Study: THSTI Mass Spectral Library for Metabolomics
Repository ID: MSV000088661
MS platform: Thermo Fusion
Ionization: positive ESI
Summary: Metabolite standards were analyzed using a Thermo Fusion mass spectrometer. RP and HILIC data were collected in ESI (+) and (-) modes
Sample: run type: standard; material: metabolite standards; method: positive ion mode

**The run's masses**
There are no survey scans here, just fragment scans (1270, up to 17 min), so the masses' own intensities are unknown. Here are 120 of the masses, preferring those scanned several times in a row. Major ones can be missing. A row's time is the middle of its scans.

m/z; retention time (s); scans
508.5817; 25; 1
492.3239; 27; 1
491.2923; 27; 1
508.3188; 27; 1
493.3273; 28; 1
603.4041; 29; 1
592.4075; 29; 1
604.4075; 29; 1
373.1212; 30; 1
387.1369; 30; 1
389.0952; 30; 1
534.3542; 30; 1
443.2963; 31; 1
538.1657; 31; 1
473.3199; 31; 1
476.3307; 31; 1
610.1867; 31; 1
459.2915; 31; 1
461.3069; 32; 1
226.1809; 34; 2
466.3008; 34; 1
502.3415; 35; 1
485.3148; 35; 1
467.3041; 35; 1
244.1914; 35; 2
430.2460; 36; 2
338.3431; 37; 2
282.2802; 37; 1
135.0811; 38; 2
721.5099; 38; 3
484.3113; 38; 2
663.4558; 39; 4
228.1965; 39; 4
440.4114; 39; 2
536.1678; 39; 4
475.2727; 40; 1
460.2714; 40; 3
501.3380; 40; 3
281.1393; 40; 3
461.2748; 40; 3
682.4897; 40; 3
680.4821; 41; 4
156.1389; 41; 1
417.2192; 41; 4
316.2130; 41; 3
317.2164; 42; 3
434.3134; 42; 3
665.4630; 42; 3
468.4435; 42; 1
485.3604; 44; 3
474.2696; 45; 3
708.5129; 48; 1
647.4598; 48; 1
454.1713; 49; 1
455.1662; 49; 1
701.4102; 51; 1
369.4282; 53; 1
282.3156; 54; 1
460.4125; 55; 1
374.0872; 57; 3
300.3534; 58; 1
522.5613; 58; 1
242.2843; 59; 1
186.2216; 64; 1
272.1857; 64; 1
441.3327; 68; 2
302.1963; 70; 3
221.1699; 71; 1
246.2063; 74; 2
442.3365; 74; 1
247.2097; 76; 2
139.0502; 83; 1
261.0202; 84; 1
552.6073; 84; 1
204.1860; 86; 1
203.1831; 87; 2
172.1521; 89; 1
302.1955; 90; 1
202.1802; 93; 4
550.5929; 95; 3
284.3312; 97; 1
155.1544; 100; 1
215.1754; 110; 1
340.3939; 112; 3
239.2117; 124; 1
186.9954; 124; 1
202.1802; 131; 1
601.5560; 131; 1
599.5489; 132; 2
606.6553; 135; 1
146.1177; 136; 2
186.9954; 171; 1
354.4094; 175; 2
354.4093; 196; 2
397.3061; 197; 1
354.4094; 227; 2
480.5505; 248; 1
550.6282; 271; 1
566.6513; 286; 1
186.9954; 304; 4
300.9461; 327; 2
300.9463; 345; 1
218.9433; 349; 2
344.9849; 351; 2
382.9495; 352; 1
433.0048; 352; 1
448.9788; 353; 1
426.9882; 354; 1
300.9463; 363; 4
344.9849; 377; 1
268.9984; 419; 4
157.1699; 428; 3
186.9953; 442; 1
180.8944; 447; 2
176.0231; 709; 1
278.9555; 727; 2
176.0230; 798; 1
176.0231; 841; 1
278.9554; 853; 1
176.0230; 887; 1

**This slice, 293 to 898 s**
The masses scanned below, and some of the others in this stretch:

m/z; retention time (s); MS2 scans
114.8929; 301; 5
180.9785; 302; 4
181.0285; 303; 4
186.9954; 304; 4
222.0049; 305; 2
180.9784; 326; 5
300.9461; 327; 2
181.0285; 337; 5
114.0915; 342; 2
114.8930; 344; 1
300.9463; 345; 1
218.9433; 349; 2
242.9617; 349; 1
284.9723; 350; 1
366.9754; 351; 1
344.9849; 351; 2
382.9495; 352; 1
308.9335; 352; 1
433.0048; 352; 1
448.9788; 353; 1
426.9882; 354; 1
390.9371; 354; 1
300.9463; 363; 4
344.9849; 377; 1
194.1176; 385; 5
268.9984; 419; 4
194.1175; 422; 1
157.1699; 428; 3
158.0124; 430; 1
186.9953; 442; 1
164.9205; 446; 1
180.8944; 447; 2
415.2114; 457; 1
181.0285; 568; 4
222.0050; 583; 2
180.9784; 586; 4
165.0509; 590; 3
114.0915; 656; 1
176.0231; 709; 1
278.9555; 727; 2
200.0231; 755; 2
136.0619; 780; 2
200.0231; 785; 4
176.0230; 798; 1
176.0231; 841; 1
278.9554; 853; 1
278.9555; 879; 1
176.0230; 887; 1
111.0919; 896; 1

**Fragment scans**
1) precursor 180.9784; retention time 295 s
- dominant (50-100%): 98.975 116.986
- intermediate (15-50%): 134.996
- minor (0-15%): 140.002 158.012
Likely inorganic or metal-containing ion. Estimated probability 0.80.

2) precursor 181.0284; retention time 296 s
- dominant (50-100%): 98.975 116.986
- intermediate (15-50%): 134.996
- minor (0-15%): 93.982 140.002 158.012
Likely calcium adduct ion: CaC6H9N2O2+. Estimated probability 0.89.

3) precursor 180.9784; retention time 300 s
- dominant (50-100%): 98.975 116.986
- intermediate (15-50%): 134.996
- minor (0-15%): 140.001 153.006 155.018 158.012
Likely inorganic or metal-containing ion. Estimated probability 0.80.

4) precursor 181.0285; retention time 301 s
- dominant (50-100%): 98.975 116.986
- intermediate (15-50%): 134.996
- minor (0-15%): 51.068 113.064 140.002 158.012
Likely calcium adduct ion: CaC6H9N2O2+. Estimated probability 0.89.

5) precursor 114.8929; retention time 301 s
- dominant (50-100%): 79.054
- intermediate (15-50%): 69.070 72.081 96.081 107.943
No formula scored well. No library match.

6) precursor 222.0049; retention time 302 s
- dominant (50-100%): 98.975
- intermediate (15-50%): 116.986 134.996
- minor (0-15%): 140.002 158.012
Likely calcium adduct ion: CaC6H9NO4Na+. Estimated probability 0.94.

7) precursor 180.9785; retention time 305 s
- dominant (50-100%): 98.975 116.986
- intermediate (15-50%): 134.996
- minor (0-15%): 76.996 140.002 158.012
Likely inorganic or metal-containing ion. Estimated probability 0.80.

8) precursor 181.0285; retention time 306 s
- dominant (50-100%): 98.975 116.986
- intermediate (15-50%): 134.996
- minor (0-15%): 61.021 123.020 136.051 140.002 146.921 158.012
Likely calcium adduct ion: CaC6H9N2O2+. Estimated probability 0.89.

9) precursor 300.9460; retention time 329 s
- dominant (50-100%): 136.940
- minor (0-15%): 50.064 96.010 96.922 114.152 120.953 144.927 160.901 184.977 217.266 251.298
Likely salt cluster ion: C6H9O6Na2K2+. This scan alone may not settle the call. Estimated probability 0.94.

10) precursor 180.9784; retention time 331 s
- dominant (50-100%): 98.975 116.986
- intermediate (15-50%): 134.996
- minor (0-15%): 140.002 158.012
Likely inorganic or metal-containing ion. Estimated probability 0.80.

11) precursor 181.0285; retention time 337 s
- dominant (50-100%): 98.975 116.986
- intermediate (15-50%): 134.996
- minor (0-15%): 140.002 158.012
Likely calcium adduct ion: CaC6H9N2O2+. Estimated probability 0.89.

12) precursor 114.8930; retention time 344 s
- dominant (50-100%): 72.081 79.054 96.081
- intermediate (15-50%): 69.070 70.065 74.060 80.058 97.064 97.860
No formula scored well. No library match.

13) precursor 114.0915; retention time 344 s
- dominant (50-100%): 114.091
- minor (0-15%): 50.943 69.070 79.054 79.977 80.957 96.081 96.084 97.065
The ion is C6H12NO+. Estimated probability 1.00.
Fragment ions:
- 114.091: C6H12NO+ (precursor)
- 97.065: C6H9O+ (loss of NH3)
- 96.081: C6H10N+ (loss of H2O)
- 79.054: C6H7+ (loss of H2O + NH3)
- 69.070: C5H9+ (loss of CH3NO)

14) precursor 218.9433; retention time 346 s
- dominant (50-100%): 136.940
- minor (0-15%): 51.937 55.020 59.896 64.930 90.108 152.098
Likely salt cluster ion: C4H6O4NaK2+. This scan alone may not settle the call. Estimated probability 0.92.

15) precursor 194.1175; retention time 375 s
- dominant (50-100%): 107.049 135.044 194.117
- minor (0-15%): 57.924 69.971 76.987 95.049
The ion is C11H16NO2+. Estimated probability 1.00.
Fragment ions:
- 194.117: C11H16NO2+ (precursor)
- 135.044: C8H7O2+ (loss of C3H9N)
- 107.049: C7H7O+ (loss of C4H9NO)
- 95.049: C6H7O+ (loss of C5H9NO)

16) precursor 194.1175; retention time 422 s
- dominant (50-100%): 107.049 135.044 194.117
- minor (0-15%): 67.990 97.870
The ion is C11H16NO2+. Estimated probability 0.94.
Fragment ions:
- 194.117: C11H16NO2+ (precursor)
- 135.044: C8H7O2+ (loss of C3H9N)
- 107.049: C7H7O+ (loss of C4H9NO)

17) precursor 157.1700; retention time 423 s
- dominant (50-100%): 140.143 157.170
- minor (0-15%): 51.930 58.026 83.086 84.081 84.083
C9H21N2+; most likely C9H20N2 as [M+H]+. No structure assigned. Estimated probability 0.99.
Fragment ions:
- 157.170: C9H21N2+ (precursor)
- 140.143: C9H18N+ (loss of NH3)
- 84.081: C5H10N+ (loss of C4H11N)
- 83.086: C6H11+ (loss of C3H10N2)
Ranked candidates for C9H20N2 [M+H]+:
- 4-Amino-2,2,6,6-tetramethylpyridine, CC1(C)CC(N)CC(C)(C)N1 16%
- something else 84%

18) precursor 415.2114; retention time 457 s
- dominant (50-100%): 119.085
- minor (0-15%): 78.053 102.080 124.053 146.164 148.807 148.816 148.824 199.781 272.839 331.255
Ion formula probably C22H32NaO6+. Estimated probability 0.75.
Fragment ions:
- 119.085: C9H11+

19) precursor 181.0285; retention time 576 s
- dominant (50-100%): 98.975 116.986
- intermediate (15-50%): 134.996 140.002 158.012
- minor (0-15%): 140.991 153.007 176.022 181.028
Likely calcium adduct ion: CaC6H9N2O2+. Estimated probability 0.89.

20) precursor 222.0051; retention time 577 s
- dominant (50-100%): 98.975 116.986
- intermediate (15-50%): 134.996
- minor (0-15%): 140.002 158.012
Likely calcium adduct ion: CaC6H9NO4Na+. Estimated probability 0.94.

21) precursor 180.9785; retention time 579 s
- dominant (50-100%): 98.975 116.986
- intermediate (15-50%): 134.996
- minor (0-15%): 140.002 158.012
Likely inorganic or metal-containing ion. Estimated probability 0.80.

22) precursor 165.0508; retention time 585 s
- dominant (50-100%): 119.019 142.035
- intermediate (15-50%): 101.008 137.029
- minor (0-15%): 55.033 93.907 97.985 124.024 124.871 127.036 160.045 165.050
Likely magnesium adduct ion: MgC6H9N2O2+. Estimated probability 0.76.

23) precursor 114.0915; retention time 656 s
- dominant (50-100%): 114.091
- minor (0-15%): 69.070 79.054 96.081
Likely Caprolactam, OC1=NCCCCC1 (C6H11NO, [M+H]+). Estimated probability 0.70.
Fragment ions:
- 114.091: C6H12NO+ (precursor)
- 96.081: C6H10N+ (loss of H2O)
- 79.054: C6H7+ (loss of H2O + NH3)
- 69.070: C5H9+ (loss of CH3NO)
Ranked candidates for C6H11NO [M+H]+:
- Caprolactam, OC1=NCCCCC1 70%
- something else 30%

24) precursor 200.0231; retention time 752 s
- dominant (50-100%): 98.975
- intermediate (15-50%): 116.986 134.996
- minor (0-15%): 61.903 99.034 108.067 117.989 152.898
Likely inorganic or metal-containing ion. Estimated probability 0.80.

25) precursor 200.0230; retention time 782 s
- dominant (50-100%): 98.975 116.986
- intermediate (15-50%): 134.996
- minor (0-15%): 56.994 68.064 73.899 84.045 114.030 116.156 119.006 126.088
Likely inorganic or metal-containing ion. Estimated probability 0.80.

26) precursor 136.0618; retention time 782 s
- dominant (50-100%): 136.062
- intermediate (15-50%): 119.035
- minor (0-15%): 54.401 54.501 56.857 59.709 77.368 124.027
The ion is C5H6N5+. This scan alone may not settle the call.

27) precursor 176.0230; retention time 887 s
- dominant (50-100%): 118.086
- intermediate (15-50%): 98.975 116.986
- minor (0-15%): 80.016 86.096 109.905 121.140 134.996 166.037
No formula scored well. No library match.

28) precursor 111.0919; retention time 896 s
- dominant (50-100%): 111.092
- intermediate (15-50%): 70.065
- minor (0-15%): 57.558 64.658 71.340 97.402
The ion is C6H11N2+. This scan alone may not settle the call. Estimated probability 0.97.
Fragment ions:
- 111.092: C6H11N2+ (precursor)
- 70.065: C4H8N+ (loss of C2H3N)

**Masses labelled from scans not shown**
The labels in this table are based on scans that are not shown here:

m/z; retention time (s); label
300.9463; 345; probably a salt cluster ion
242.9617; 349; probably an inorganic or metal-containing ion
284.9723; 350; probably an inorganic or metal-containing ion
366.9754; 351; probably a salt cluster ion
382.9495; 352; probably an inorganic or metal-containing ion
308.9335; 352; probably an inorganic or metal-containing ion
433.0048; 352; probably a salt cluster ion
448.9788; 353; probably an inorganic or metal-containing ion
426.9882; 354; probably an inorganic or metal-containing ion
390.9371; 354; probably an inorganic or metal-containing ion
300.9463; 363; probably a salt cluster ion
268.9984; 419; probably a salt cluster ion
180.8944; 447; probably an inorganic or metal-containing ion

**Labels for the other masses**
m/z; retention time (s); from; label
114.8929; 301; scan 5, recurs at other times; no label (perhaps background, or a peak's tail)
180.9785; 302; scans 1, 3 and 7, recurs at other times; probably an inorganic or metal-containing ion (perhaps background, or a peak's tail)
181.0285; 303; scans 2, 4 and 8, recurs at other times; probably a calcium adduct ion (perhaps background, or a peak's tail)
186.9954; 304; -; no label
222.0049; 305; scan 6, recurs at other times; probably a calcium adduct ion (perhaps background, or a peak's tail)
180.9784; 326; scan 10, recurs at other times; probably an inorganic or metal-containing ion (perhaps background, or a peak's tail)
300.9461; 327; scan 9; probably a salt cluster ion
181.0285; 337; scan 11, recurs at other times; probably a calcium adduct ion (perhaps background, or a peak's tail)
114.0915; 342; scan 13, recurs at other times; C6H12NO+ (perhaps background, or a peak's tail)
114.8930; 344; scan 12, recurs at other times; no label (perhaps background, or a peak's tail)
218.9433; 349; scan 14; probably a salt cluster ion
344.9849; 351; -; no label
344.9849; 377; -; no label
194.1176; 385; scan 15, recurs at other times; C11H16NO2+ (perhaps background, or a peak's tail)
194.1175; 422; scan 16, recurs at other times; C11H16NO2+ (perhaps background, or a peak's tail)
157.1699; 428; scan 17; probably C9H20N2 [M+H]+
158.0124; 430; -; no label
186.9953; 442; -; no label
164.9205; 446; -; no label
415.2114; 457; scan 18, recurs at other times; tentatively C22H32NaO6+ (perhaps background, or a peak's tail)
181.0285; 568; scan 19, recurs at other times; probably a calcium adduct ion (perhaps background, or a peak's tail)
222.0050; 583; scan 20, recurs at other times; probably a calcium adduct ion (perhaps background, or a peak's tail)
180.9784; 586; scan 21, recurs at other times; probably an inorganic or metal-containing ion (perhaps background, or a peak's tail)
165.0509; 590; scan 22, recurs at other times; probably a magnesium adduct ion (perhaps background, or a peak's tail)
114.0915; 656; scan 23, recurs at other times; likely Caprolactam, C6H11NO [M+H]+, usually a lab contaminant (perhaps background, or a peak's tail)
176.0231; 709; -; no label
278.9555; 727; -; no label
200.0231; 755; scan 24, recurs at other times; probably an inorganic or metal-containing ion (perhaps background, or a peak's tail)
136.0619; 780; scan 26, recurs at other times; probably C5H6N5+ (perhaps background, or a peak's tail)
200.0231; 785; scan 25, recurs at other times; probably an inorganic or metal-containing ion (perhaps background, or a peak's tail)
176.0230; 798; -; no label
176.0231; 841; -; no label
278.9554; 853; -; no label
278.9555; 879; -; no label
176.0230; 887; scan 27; no label
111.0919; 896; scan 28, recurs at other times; probably C6H11N2+ (perhaps background, or a peak's tail)